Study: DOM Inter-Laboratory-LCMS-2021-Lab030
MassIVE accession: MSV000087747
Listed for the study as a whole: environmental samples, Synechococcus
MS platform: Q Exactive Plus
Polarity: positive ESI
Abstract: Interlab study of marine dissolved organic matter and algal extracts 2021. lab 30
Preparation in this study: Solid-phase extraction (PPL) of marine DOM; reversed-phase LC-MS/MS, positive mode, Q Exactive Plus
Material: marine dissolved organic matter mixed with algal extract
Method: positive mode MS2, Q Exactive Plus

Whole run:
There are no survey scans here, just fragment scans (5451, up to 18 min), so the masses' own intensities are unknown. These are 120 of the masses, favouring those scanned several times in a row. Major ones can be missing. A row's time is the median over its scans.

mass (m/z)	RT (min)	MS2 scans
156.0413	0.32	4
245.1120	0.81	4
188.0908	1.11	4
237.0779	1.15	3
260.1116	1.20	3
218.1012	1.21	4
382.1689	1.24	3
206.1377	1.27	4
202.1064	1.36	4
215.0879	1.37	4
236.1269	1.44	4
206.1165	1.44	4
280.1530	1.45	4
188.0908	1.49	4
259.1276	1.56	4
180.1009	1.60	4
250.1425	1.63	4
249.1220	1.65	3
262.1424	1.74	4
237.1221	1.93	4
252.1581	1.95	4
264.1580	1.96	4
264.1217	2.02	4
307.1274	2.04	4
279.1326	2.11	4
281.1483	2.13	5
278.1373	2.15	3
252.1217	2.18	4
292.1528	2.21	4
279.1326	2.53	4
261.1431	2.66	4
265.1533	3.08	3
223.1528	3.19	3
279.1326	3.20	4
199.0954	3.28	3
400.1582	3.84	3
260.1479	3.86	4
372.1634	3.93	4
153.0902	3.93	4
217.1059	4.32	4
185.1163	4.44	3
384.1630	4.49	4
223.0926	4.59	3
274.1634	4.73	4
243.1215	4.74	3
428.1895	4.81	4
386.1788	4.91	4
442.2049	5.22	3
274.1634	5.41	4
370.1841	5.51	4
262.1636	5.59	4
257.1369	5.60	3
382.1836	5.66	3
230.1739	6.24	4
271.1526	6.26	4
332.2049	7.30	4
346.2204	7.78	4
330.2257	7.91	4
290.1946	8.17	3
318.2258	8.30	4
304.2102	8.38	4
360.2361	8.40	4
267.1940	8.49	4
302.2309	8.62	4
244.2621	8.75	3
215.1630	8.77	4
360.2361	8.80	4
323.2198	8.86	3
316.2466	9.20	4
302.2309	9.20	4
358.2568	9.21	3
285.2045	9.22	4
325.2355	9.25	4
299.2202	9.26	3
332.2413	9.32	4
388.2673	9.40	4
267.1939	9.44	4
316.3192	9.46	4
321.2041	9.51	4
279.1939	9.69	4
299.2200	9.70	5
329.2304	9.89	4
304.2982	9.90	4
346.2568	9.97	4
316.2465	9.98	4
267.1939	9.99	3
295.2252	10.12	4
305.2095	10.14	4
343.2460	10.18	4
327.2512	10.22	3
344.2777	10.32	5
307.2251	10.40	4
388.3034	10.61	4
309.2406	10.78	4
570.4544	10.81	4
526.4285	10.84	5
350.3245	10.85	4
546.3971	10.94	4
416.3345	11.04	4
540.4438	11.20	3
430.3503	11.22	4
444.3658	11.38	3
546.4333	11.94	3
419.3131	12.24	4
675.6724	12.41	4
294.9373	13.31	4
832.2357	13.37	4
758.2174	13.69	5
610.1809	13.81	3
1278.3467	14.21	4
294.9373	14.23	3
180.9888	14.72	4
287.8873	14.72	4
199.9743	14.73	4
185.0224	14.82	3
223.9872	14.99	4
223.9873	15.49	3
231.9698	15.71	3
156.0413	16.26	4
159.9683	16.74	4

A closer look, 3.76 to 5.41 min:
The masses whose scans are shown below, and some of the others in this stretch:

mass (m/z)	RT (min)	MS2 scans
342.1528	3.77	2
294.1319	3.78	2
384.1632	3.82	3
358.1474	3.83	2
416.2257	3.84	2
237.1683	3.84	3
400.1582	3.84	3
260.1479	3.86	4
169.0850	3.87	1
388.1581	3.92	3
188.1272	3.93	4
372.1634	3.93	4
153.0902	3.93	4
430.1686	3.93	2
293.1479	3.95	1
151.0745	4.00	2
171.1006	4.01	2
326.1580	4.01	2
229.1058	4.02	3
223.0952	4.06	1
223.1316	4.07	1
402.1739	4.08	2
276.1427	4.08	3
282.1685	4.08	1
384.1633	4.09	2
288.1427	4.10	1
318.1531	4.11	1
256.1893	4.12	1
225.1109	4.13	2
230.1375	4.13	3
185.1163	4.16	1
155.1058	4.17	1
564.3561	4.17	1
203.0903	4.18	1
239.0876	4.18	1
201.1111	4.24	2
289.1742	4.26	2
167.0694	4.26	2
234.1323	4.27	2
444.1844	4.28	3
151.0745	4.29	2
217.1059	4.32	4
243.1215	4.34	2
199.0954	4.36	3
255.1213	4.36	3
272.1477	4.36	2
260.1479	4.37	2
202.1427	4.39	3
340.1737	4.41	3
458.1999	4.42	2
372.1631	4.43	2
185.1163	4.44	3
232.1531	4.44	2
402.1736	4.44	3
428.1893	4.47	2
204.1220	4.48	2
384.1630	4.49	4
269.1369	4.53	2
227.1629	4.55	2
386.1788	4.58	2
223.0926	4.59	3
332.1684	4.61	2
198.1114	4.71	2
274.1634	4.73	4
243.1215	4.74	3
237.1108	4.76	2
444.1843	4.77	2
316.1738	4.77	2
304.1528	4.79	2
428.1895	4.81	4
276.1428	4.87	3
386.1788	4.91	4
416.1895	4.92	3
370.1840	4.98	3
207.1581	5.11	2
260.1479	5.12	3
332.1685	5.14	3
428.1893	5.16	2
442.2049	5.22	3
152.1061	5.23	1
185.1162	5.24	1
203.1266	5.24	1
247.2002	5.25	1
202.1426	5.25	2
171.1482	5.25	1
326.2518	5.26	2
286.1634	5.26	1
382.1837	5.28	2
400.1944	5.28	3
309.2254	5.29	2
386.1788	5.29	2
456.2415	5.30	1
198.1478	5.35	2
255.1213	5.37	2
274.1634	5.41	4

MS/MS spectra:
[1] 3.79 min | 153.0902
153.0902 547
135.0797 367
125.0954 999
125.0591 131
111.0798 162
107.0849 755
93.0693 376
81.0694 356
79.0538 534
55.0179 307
Ion formula C9H13O2+; adduct and structure open. Possibly formed in the source.
Peak assignments:
- m/z 55.0179 C3H3O+ (loss of C6H10O)
- m/z 79.0538 C6H7+ (loss of C3H6O2)
- m/z 81.0694 C6H9+ (loss of C3H4O2)
- m/z 93.0693 C7H9+ (loss of C2H4O2)
- m/z 107.0849 C8H11+ (loss of CH2O2)
- m/z 111.0798 C7H11O+ (loss of C2H2O)
- m/z 125.0591 C7H9O2+ (loss of C2H4)
- m/z 125.0954 C8H13O+ (loss of CO)
- m/z 135.0797 C9H11O+ (loss of H2O)
- m/z 153.0902 C9H13O2+ precursor

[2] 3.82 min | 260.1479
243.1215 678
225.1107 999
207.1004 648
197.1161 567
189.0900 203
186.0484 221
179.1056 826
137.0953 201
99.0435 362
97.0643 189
Ion formula C12H22NO5+; adduct and structure open.
Peak assignments:
- m/z 97.0643 C6H9O+
- m/z 99.0435 C5H7O2+
- m/z 137.0953 C9H13O+
- m/z 179.1056 C11H15O2+
- m/z 189.0900 C12H13O2+
- m/z 197.1161 C11H17O3+ (loss of CH5NO2)
- m/z 207.1004 C12H15O3+ (loss of 2 H2O + NH3)
- m/z 225.1107 C12H17O4+ (loss of H2O + NH3)
- m/z 243.1215 C12H19O5+ (loss of NH3)

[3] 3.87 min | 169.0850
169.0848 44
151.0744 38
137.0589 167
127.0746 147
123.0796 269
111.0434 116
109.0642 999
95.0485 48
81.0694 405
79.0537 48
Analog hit: Vanylglycol | COc1cc(C(O)CO)ccc1O | [M+H-H2O]+ | delta +2.0157 | +H2. That gives C9H13O3+. Most simply two more hydrogens (a reduced form), position undetermined. The scaffold is a hypothesis.
Peak assignments:
- m/z 79.0537 C6H7+ (loss of C3H6O3)
- m/z 81.0694 C6H9+ (loss of C3H4O3)
- m/z 95.0485 C6H7O+ (loss of C3H6O2)
- m/z 109.0642 C7H9O+ (loss of C2H4O2)
- m/z 111.0434 C6H7O2+ (loss of C3H6O)
- m/z 123.0796 C8H11O+ (loss of CH2O2)
- m/z 127.0746 C7H11O2+ (loss of C2H2O)
- m/z 137.0589 C8H9O2+ (loss of CH4O)
- m/z 151.0744 C9H11O2+ (loss of H2O)
- m/z 169.0848 C9H13O3+ precursor

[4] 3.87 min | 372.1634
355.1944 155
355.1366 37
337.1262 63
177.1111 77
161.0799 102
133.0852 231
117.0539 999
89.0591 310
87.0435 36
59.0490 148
Best ion formula, uncertain: C17H26NO8+.
Peak assignments:
- m/z 59.0490 C3H7O+
- m/z 89.0591 C4H9O2+
- m/z 117.0539 C5H9O3+
- m/z 133.0852 C6H13O3+
- m/z 161.0799 C7H13O4+
- m/z 177.1111 C8H17O4+
- m/z 337.1262 C17H21O7+ (loss of H2O + NH3)

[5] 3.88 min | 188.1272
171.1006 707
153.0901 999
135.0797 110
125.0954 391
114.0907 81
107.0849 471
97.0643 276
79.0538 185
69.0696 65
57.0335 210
Ion formula C9H18NO3+; adduct and structure open.
Peak assignments:
- m/z 57.0335 C3H5O+
- m/z 69.0696 C5H9+
- m/z 79.0538 C6H7+
- m/z 97.0643 C6H9O+ (loss of C3H9NO2)
- m/z 107.0849 C8H11+
- m/z 125.0954 C8H13O+ (loss of CH5NO2)
- m/z 135.0797 C9H11O+ (loss of 2 H2O + NH3)
- m/z 153.0901 C9H13O2+ (loss of H2O + NH3)
- m/z 171.1006 C9H15O3+ (loss of NH3)

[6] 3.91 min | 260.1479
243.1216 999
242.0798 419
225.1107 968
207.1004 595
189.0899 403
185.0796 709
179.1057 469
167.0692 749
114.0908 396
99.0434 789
Ion formula C12H22NO5+; adduct and structure open.
Peak assignments:
- m/z 99.0434 C5H7O2+
- m/z 167.0692 C9H11O3+
- m/z 179.1057 C11H15O2+
- m/z 185.0796 C9H13O4+ (loss of C3H9NO)
- m/z 189.0899 C12H13O2+
- m/z 207.1004 C12H15O3+ (loss of 2 H2O + NH3)
- m/z 225.1107 C12H17O4+ (loss of H2O + NH3)
- m/z 243.1216 C12H19O5+ (loss of NH3)

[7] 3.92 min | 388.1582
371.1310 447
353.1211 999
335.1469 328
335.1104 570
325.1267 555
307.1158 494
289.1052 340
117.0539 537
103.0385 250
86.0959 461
Ion formula C17H26NO9+; adduct and structure open.
Peak assignments:
- m/z 103.0385 C4H7O3+
- m/z 117.0539 C5H9O3+
- m/z 289.1052 C16H17O5+
- m/z 307.1158 C16H19O6+
- m/z 325.1267 C16H21O7+ (loss of CH5NO2)
- m/z 335.1104 C17H19O7+ (loss of 2 H2O + NH3)
- m/z 353.1211 C17H21O8+ (loss of H2O + NH3)
- m/z 371.1310 C17H23O9+ (loss of NH3)

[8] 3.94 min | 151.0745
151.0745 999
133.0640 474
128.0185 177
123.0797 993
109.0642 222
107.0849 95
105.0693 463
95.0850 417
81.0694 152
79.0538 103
Ion formula C9H11O2+; adduct and structure open.
Peak assignments:
- m/z 79.0538 C6H7+ (loss of C3H4O2)
- m/z 81.0694 C6H9+ (loss of C3H2O2)
- m/z 95.0850 C7H11+ (loss of C2O2)
- m/z 105.0693 C8H9+ (loss of CH2O2)
- m/z 107.0849 C8H11+ (loss of CO2)
- m/z 109.0642 C7H9O+ (loss of C2H2O)
- m/z 123.0797 C8H11O+ (loss of CO)
- m/z 133.0640 C9H9O+ (loss of H2O)
- m/z 151.0745 C9H11O2+ precursor

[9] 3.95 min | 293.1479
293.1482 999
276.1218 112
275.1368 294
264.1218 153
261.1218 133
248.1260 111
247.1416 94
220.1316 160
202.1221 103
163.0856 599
Likely formula C15H20N2O4 ([M+H]+, ion C15H21N2O4+).
Peak assignments:
- m/z 163.0856 C9H11N2O+
- m/z 202.1221 C13H16NO+ (loss of C2H5NO3)
- m/z 220.1316 C13H18NO2+ (loss of C2H3NO2)
- m/z 248.1260 C14H18NO3+ (loss of CH3NO)
- m/z 261.1218 C14H17N2O3+ (loss of CH4O)
- m/z 264.1218 C14H18NO4+ (loss of CH3N)
- m/z 275.1368 C15H19N2O3+ (loss of H2O)
- m/z 276.1218 C15H18NO4+ (loss of NH3)
- m/z 293.1482 C15H21N2O4+ precursor
Ranked candidates for C15H20N2O4 [M+H]+:
- Epiderstatin, CC1CC(C)C(O)=NC1=CC(=O)CC1CC(=O)N=C(O)C1: 5%
- Bripiodionen, CC(C)C1OC(=C2C(=O)C(CC(N)=O)N=C2O)C=CC1C: 5%
- something else: 90%

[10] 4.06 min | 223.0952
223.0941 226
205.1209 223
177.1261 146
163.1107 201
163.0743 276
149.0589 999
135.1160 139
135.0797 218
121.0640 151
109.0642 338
Ion formula C12H15O4+; adduct and structure open.
Peak assignments:
- m/z 109.0642 C7H9O+
- m/z 121.0640 C8H9O+
- m/z 135.0797 C9H11O+ (loss of C3H4O3)
- m/z 135.1160 C10H15+ (loss of C2O4)
- m/z 149.0589 C9H9O2+ (loss of C3H6O2)
- m/z 163.0743 C10H11O2+ (loss of C2H4O2)
- m/z 223.0941 C12H15O4+ precursor

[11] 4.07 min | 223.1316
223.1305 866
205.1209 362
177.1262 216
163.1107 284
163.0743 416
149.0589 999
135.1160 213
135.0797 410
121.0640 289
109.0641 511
Ion formula C13H19O3+; adduct and structure open.
Peak assignments:
- m/z 109.0641 C7H9O+
- m/z 121.0640 C8H9O+
- m/z 135.0797 C9H11O+ (loss of C4H8O2)
- m/z 135.1160 C10H15+ (loss of C3H4O3)
- m/z 149.0589 C9H9O2+ (loss of C4H10O)
- m/z 163.0743 C10H11O2+ (loss of C3H8O)
- m/z 163.1107 C11H15O+ (loss of C2H4O2)
- m/z 177.1262 C12H17O+ (loss of CH2O2)
- m/z 205.1209 C13H17O2+ (loss of H2O)
- m/z 223.1305 C13H19O3+ precursor

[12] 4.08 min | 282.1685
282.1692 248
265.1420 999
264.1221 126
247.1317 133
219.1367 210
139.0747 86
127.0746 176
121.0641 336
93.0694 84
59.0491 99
Ion formula C15H24NO4+; adduct and structure open.
Peak assignments:
- m/z 59.0491 C3H7O+
- m/z 93.0694 C7H9+
- m/z 121.0641 C8H9O+
- m/z 127.0746 C7H11O2+
- m/z 139.0747 C8H11O2+
- m/z 219.1367 C14H19O2+ (loss of CH5NO2)
- m/z 247.1317 C15H19O3+ (loss of H2O + NH3)
- m/z 265.1420 C15H21O4+ (loss of NH3)
- m/z 282.1692 C15H24NO4+ precursor

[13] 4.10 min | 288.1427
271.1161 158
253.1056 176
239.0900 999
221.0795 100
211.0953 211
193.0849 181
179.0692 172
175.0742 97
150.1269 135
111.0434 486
Likely formula C13H18O6 ([M+NH4]+, ion C13H22NO6+).
Peak assignments:
- m/z 111.0434 C6H7O2+
- m/z 150.1269 C10H16N+
- m/z 175.0742 C11H11O2+
- m/z 179.0692 C10H11O3+
- m/z 193.0849 C11H13O3+
- m/z 211.0953 C11H15O4+ (loss of C2H7NO2)
- m/z 221.0795 C12H13O4+
- m/z 239.0900 C12H15O5+
- m/z 253.1056 C13H17O5+ (loss of H2O + NH3)
- m/z 271.1161 C13H19O6+ (loss of NH3)

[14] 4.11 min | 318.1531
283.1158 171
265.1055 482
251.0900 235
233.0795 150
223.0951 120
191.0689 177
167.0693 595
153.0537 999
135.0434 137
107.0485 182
Likely formula C14H20O7 ([M+NH4]+, ion C14H24NO7+).
Peak assignments:
- m/z 107.0485 C7H7O+
- m/z 135.0434 C8H7O2+
- m/z 153.0537 C8H9O3+
- m/z 167.0693 C9H11O3+
- m/z 191.0689 C11H11O3+
- m/z 223.0951 C12H15O4+
- m/z 233.0795 C13H13O4+
- m/z 251.0900 C13H15O5+
- m/z 265.1055 C14H17O5+ (loss of 2 H2O + NH3)
- m/z 283.1158 C14H19O6+ (loss of H2O + NH3)

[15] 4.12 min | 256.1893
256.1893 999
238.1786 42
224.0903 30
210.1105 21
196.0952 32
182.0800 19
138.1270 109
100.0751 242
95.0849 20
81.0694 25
Ion formula C14H26NO3+; adduct and structure open.
Peak assignments:
- m/z 81.0694 C6H9+
- m/z 95.0849 C7H11+
- m/z 100.0751 C5H10NO+
- m/z 138.1270 C9H16N+
- m/z 238.1786 C14H24NO2+ (loss of H2O)
- m/z 256.1893 C14H26NO3+ precursor

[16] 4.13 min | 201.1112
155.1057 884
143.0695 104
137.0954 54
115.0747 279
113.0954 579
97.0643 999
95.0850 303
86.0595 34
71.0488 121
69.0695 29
Ion formula C10H17O4+; adduct and structure open. Possibly formed in the source.
Peak assignments:
- m/z 71.0488 C4H7O+
- m/z 95.0850 C7H11+
- m/z 97.0643 C6H9O+
- m/z 113.0954 C7H13O+ (loss of C3H4O3)
- m/z 115.0747 C6H11O2+ (loss of C4H6O2)
- m/z 137.0954 C9H13O+ (loss of CH2O2 + H2O)
- m/z 143.0695 C7H11O3+ (loss of C3H6O)
- m/z 155.1057 C9H15O2+ (loss of CH2O2)

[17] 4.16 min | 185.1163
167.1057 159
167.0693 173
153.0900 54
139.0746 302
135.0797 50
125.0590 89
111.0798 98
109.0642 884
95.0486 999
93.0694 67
Likely formula C10H16O3 ([M+H]+, ion C10H17O3+).
Peak assignments:
- m/z 93.0694 C7H9+ (loss of C3H8O3)
- m/z 95.0486 C6H7O+ (loss of C4H10O2)
- m/z 109.0642 C7H9O+ (loss of C3H8O2)
- m/z 111.0798 C7H11O+ (loss of C3H6O2)
- m/z 125.0590 C7H9O2+ (loss of C3H8O)
- m/z 135.0797 C9H11O+
- m/z 139.0746 C8H11O2+ (loss of C2H6O)
- m/z 153.0900 C9H13O2+ (loss of CH4O)
- m/z 167.1057 C10H15O2+ (loss of H2O)

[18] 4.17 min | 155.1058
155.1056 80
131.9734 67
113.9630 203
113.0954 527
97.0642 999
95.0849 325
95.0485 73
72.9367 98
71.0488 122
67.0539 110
Ion formula C9H15O2+; adduct and structure open.
Peak assignments:
- m/z 67.0539 C5H7+ (loss of C4H8O2)
- m/z 71.0488 C4H7O+ (loss of C5H8O)
- m/z 95.0485 C6H7O+ (loss of C3H8O)
- m/z 95.0849 C7H11+ (loss of C2H4O2)
- m/z 97.0642 C6H9O+ (loss of C3H6O)
- m/z 113.0954 C7H13O+ (loss of C2H2O)
- m/z 155.1056 C9H15O2+ precursor

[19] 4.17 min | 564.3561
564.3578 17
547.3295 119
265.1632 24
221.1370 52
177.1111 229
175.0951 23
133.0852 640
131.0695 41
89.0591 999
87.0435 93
Neutral formula C24H50O13 ([M+NH4]+); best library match dodecaethylene glycol, SMILES OCCOCCOCCOCCOCCOCCOCCOCCOCCOCCOCCOCCO. Belongs to Organooxygen compounds.
Peak assignments:
- m/z 87.0435 C4H7O2+
- m/z 89.0591 C4H9O2+ (piece *CCOCCO)
- m/z 131.0695 C6H11O3+
- m/z 133.0852 C6H13O3+ (piece *CCOCCOCCO)
- m/z 175.0951 C8H15O4+
- m/z 177.1111 C8H17O4+ (piece *CCOCCOCCOCCO)
- m/z 221.1370 C10H21O5+ (piece *CCOCCOCCOCCOCCO)
- m/z 265.1632 C12H25O6+ (piece *CCOCCOCCOCCOCCOCCO)
- m/z 547.3295 C24H51O13+ (loss of NH3)
- m/z 564.3578 C24H54NO13+ precursor

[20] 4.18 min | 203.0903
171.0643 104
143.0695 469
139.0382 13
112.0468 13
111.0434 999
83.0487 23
Likely formula C9H14O5 ([M+H]+, ion C9H15O5+).
Peak assignments:
- m/z 111.0434 C6H7O2+ (loss of C3H8O3)
- m/z 143.0695 C7H11O3+ (loss of C2H4O2)
- m/z 171.0643 C8H11O4+ (loss of CH4O)
Ranked candidates for C9H14O5 [M+H]+:
- dimethyl 4-oxoheptanedioate, COC(=O)CCC(=O)CCC(=O)OC: 14%
- something else: 86%

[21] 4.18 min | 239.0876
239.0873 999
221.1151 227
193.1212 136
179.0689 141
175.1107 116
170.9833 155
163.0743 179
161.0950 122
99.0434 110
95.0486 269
Ion formula C10H16NaO5+; adduct and structure open. This ion alone may not settle the call.
Peak assignments:
- m/z 95.0486 C6H7O+
- m/z 99.0434 C5H7O2+
- m/z 163.0743 C10H11O2+
- m/z 179.0689 C10H11O3+
- m/z 239.0873 C10H16NaO5+ precursor

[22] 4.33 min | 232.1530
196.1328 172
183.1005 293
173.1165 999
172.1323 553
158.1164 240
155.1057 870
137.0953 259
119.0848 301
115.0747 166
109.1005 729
Ion formula C11H22NO4+; adduct and structure open.
Peak assignments:
- m/z 109.1005 C8H13+
- m/z 115.0747 C6H11O2+
- m/z 119.0848 C9H11+
- m/z 137.0953 C9H13O+
- m/z 155.1057 C9H15O2+ (loss of C2H7NO2)
- m/z 158.1164 C8H16NO2+ (loss of C3H6O2)
- m/z 172.1323 C9H18NO2+ (loss of C2H4O2)
- m/z 173.1165 C9H17O3+ (loss of C2H5NO)
- m/z 183.1005 C10H15O3+
- m/z 196.1328 C11H18NO2+ (loss of 2 H2O)

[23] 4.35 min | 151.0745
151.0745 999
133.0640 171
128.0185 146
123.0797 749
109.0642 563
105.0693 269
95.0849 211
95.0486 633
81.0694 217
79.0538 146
Ion formula C9H11O2+; adduct and structure open.
Peak assignments:
- m/z 79.0538 C6H7+ (loss of C3H4O2)
- m/z 81.0694 C6H9+ (loss of C3H2O2)
- m/z 95.0486 C6H7O+ (loss of C3H4O)
- m/z 95.0849 C7H11+ (loss of C2O2)
- m/z 105.0693 C8H9+ (loss of CH2O2)
- m/z 109.0642 C7H9O+ (loss of C2H2O)
- m/z 123.0797 C8H11O+ (loss of CO)
- m/z 133.0640 C9H9O+ (loss of H2O)
- m/z 151.0745 C9H11O2+ precursor

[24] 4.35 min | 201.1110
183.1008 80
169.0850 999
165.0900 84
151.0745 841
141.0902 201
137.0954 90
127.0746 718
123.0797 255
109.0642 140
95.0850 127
Ion formula C10H17O4+; adduct and structure open.
Peak assignments:
- m/z 95.0850 C7H11+
- m/z 109.0642 C7H9O+ (loss of C3H8O3)
- m/z 123.0797 C8H11O+ (loss of C2H6O3)
- m/z 127.0746 C7H11O2+ (loss of C3H6O2)
- m/z 137.0954 C9H13O+ (loss of CH2O2 + H2O)
- m/z 141.0902 C8H13O2+ (loss of C2H4O2)
- m/z 151.0745 C9H11O2+
- m/z 165.0900 C10H13O2+ (loss of 2 H2O)
- m/z 169.0850 C9H13O3+ (loss of CH4O)
- m/z 183.1008 C10H15O3+ (loss of H2O)

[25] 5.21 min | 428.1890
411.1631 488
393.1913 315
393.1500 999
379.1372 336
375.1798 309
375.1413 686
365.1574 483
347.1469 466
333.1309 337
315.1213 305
Likely formula C20H26O9 ([M+NH4]+, ion C20H30NO9+).
Peak assignments:
- m/z 315.1213 C18H19O5+
- m/z 333.1309 C18H21O6+
- m/z 347.1469 C19H23O6+
- m/z 365.1574 C19H25O7+ (loss of CH5NO2)
- m/z 375.1413 C20H23O7+ (loss of 2 H2O + NH3)
- m/z 379.1372 C19H23O8+
- m/z 411.1631 C20H27O9+ (loss of NH3)

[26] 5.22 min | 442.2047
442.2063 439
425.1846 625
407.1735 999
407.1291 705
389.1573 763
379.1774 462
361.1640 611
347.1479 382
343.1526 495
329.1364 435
Likely formula C21H28O9 ([M+NH4]+, ion C21H32NO9+).

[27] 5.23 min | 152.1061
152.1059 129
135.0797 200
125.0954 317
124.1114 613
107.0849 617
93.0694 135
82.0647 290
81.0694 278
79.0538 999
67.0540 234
Ion formula C9H14NO+; adduct and structure open. Possibly formed in the source.
Peak assignments:
- m/z 67.0540 C5H7+ (loss of C4H7NO)
- m/z 79.0538 C6H7+ (loss of C3H7NO)
- m/z 81.0694 C6H9+ (loss of C3H5NO)
- m/z 82.0647 C5H8N+ (loss of C4H6O)
- m/z 93.0694 C7H9+ (loss of C2H5NO)
- m/z 107.0849 C8H11+ (loss of CH3NO)
- m/z 124.1114 C8H14N+ (loss of CO)
- m/z 125.0954 C8H13O+ (loss of HCN)
- m/z 135.0797 C9H11O+ (loss of NH3)
- m/z 152.1059 C9H14NO+ precursor

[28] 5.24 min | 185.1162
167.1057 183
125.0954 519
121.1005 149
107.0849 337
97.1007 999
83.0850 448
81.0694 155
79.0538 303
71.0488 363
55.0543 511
Level 3: related to the [M+H-H2O]+ ion of Azelaic acid, O=C(O)CCCCCCCC(=O)O, with +CH2 (+14.0157 Da). That gives C10H17O3+. The formula is firmer than the structure.
Peak assignments:
- m/z 55.0543 C4H7+
- m/z 71.0488 C4H7O+
- m/z 79.0538 C6H7+
- m/z 81.0694 C6H9+
- m/z 83.0850 C6H11+
- m/z 97.1007 C7H13+ (loss of C3H4O3)
- m/z 107.0849 C8H11+ (loss of C2H6O3)
- m/z 125.0954 C8H13O+ (loss of C2H4O2)

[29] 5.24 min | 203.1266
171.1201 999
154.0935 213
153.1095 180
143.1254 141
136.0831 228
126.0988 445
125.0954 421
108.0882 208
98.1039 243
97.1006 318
Ion formula C10H19O4+; adduct and structure open. Some main peaks are unassigned, so the spectrum may be mixed.

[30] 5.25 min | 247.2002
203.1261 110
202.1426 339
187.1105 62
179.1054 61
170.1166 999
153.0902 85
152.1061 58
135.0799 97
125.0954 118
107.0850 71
Mass differences fit C2H7N to 202.1426. Ranked ion formulas (unconfirmed): C12H27N2O3+ 0.36. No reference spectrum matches.

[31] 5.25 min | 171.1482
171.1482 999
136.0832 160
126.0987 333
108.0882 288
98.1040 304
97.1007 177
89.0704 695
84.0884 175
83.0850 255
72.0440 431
Likely formula C9H18N2O ([M+H]+, ion C9H19N2O+).
Peak assignments:
- m/z 72.0440 C3H6NO+ (loss of C6H13N)
- m/z 83.0850 C6H11+ (loss of C3H8N2O)
- m/z 89.0704 C3H9N2O+ (loss of C6H10)
- m/z 97.1007 C7H13+ (loss of C2H6N2O)
- m/z 171.1482 C9H19N2O+ precursor

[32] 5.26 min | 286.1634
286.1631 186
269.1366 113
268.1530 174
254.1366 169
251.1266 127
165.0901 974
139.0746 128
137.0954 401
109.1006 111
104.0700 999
Ion formula C14H24NO5+; adduct and structure open.
Peak assignments:
- m/z 104.0700 C4H10NO2+
- m/z 109.1006 C8H13+
- m/z 137.0954 C9H13O+
- m/z 139.0746 C8H11O2+
- m/z 165.0901 C10H13O2+
- m/z 251.1266 C14H19O4+ (loss of H2O + NH3)
- m/z 254.1366 C13H20NO4+ (loss of CH4O)
- m/z 268.1530 C14H22NO4+ (loss of H2O)
- m/z 269.1366 C14H21O5+ (loss of NH3)
- m/z 286.1631 C14H24NO5+ precursor

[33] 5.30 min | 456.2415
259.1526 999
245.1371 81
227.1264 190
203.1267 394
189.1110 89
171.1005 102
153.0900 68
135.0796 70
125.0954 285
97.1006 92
Likely formula C19H34O11 ([M+NH4]+, ion C19H38NO11+). Class: Glycerolipids.
Peak assignments:
- m/z 97.1006 C7H13+
- m/z 125.0954 C8H13O+
- m/z 135.0796 C9H11O+
- m/z 153.0900 C9H13O2+
- m/z 171.1005 C9H15O3+
- m/z 189.1110 C9H17O4+
- m/z 203.1267 C10H19O4+
- m/z 227.1264 C12H19O4+
- m/z 245.1371 C12H21O5+
- m/z 259.1526 C13H23O5+

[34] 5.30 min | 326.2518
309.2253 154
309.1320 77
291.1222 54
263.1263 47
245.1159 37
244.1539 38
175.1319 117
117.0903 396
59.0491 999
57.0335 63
[M+NH4]+ of C15H32O6; probably PPG (5), CC(O)COC(C)COC(C)COC(C)COC(C)CO or a near isomer. Class: Organooxygen compounds.
Peak assignments:
- m/z 57.0335 C3H5O+
- m/z 59.0491 C3H7O+
- m/z 117.0903 C6H13O2+
- m/z 175.1319 C9H19O3+
- m/z 309.2253 C15H33O6+ (loss of NH3)
Ranked candidates for C15H32O6 [M+NH4]+:
- PPG (5), CC(O)COC(C)COC(C)COC(C)COC(C)CO: 42%
- OCCCOCCCOCCCOCCCOCCCO: 7%
- CC(O)COC(C)COCC(C)OCC(C)OCC(C)O: 5%
- CC(O)COCC(C)OC(C)COCC(C)OC(C)CO: 4%
- something else: 42%

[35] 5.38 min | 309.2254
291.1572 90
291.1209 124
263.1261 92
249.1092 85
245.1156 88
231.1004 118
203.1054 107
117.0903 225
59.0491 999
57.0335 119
Elutes with scan 34, and together they fit one molecule, C15H32O6, as [M+NH4]+ there and [M+H]+ here. Tentatively PPG (5), CC(O)COC(C)COC(C)COC(C)COC(C)CO or a related isomer (C15H32O6, [M+H]+). Class: Organooxygen compounds.
Peak assignments:
- m/z 57.0335 C3H5O+
- m/z 59.0491 C3H7O+
- m/z 117.0903 C6H13O2+
Ranked candidates for C15H32O6 [M+H]+:
- PPG (5), CC(O)COC(C)COC(C)COC(C)COC(C)CO: 43%
- CC(O)COC(C)COCC(C)OCC(C)OCC(C)O: 8%
- 2-[2-(2-hydroxypropoxy)propoxy]-7-methyloctane-1,5,7-triol, CC(O)COC(C)COC(CO)CCC(O)CC(C)(C)O: 3%
- something else: 46%

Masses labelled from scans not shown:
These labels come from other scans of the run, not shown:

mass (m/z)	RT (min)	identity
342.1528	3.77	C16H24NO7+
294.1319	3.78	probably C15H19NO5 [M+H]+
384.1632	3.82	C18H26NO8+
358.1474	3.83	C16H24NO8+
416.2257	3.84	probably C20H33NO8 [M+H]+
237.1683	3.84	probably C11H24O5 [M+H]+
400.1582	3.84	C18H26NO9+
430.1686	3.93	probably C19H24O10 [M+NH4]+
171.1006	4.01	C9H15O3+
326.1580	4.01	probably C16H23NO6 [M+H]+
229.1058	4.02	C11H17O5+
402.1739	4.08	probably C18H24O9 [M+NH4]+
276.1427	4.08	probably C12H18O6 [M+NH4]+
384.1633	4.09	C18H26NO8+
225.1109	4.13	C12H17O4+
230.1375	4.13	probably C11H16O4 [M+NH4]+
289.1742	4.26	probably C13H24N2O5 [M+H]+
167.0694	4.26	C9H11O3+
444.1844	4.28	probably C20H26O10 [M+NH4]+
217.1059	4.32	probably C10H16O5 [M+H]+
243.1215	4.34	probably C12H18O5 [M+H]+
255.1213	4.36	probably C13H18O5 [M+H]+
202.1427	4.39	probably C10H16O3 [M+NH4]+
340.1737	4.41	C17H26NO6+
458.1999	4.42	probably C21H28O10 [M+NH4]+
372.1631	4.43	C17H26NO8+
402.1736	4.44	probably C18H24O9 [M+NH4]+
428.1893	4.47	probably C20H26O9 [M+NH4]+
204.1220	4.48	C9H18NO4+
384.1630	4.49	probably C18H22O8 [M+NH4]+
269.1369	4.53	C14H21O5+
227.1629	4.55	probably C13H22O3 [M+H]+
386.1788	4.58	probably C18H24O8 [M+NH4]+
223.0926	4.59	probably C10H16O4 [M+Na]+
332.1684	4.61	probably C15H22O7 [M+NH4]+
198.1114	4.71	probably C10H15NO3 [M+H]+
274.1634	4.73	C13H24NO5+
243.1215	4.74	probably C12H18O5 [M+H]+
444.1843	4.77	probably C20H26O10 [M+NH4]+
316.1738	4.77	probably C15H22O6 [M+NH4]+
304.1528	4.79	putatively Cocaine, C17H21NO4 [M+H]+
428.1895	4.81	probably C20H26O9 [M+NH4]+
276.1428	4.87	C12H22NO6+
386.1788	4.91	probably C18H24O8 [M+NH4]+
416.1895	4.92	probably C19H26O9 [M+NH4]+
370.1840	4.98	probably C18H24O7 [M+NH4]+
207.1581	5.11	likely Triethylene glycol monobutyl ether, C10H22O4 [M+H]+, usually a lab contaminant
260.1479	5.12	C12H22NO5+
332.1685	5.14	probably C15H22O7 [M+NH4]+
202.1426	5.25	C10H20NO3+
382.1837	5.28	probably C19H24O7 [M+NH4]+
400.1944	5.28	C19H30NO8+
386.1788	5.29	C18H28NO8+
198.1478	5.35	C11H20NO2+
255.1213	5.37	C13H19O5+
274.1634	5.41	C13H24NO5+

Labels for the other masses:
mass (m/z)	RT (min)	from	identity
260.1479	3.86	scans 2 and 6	C12H22NO5+
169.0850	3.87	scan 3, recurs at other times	C9H13O3+ (perhaps background, or a peak's tail)
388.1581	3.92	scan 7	C17H26NO9+
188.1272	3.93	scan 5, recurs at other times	C9H18NO3+ (perhaps background, or a peak's tail)
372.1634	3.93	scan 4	tentatively C17H26NO8+
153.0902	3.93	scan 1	C9H13O2+
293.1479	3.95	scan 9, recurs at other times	probably C15H20N2O4 [M+H]+ (perhaps background, or a peak's tail)
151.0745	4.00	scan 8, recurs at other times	C9H11O2+ (perhaps background, or a peak's tail)
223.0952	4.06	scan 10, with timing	probably [M+H-2H2O]+ of the molecule that gives 276.1427 (C12H18O6)
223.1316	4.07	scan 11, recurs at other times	C13H19O3+ (perhaps background, or a peak's tail)
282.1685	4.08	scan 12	C15H24NO4+
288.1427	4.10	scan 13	probably C13H18O6 [M+NH4]+
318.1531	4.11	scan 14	probably C14H20O7 [M+NH4]+
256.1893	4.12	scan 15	C14H26NO3+
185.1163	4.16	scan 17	probably C10H16O3 [M+H]+
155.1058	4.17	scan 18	C9H15O2+
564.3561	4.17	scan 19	putatively dodecaethylene glycol, C24H50O13 [M+NH4]+, usually a lab contaminant
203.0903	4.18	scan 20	probably C9H14O5 [M+H]+
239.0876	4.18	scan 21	probably C10H16NaO5+
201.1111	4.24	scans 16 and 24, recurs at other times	C10H17O4+ (perhaps background, or a peak's tail)
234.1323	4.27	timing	probably [M+NH4]+ of the molecule that gives 217.1059 (C10H16O5)
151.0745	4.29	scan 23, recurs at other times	C9H11O2+ (perhaps background, or a peak's tail)
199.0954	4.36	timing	probably [M+H-H2O]+ of the molecule that gives 217.1059 (C10H16O5)
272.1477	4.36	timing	probably [M+NH4]+ of the molecule that gives 255.1213 (C13H18O5)
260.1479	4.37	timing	probably [M+NH4]+ of the molecule that gives 243.1215 (C12H18O5)
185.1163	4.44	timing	probably [M+H]+ of the molecule that gives 202.1427 (C10H16O3)
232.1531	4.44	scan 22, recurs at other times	C11H22NO4+ (perhaps background, or a peak's tail)
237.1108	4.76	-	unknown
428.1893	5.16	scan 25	probably C20H26O9 [M+NH4]+
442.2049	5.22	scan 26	probably C21H28O9 [M+NH4]+
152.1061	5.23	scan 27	C9H14NO+
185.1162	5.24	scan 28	C10H17O3+
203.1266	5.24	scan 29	probably C10H19O4+ (the spectrum may be mixed)
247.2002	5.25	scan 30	unknown
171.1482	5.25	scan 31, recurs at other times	probably C9H18N2O [M+H]+ (perhaps background, or a peak's tail)
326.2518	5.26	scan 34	likely PPG (5) or an isomer, C15H32O6 [M+NH4]+, usually a lab contaminant
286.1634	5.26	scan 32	C14H24NO5+
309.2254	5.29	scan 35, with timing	probably [M+H]+ of the molecule that gives 326.2518 (likely PPG (5) or an isomer), usually a lab contaminant
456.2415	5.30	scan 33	probably C19H34O11 [M+NH4]+

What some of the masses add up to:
- At 4.08 min, 2 masses probably come from one molecule, C12H18O6: 276.1427 [M+NH4]+ and 223.0952 [M+H-2H2O]+.
- At 4.32 min, 3 masses probably come from one molecule, C10H16O5: 217.1059 [M+H]+, 234.1323 [M+NH4]+ and 199.0954 [M+H-H2O]+.
- At 4.34 min, 2 masses probably come from one molecule, C12H18O5: 243.1215 [M+H]+ and 260.1479 [M+NH4]+.
- At 4.36 min, 2 masses probably come from one molecule, C13H18O5: 255.1213 [M+H]+ and 272.1477 [M+NH4]+.
- At 4.39 min, 2 masses probably come from one molecule, C10H16O3: 202.1427 [M+NH4]+ and 185.1163 [M+H]+.
- At 5.26 min, 2 masses probably come from one molecule, likely PPG (5) or an isomer (C15H32O6), usually a lab contaminant: 326.2518 [M+NH4]+ and 309.2254 [M+H]+.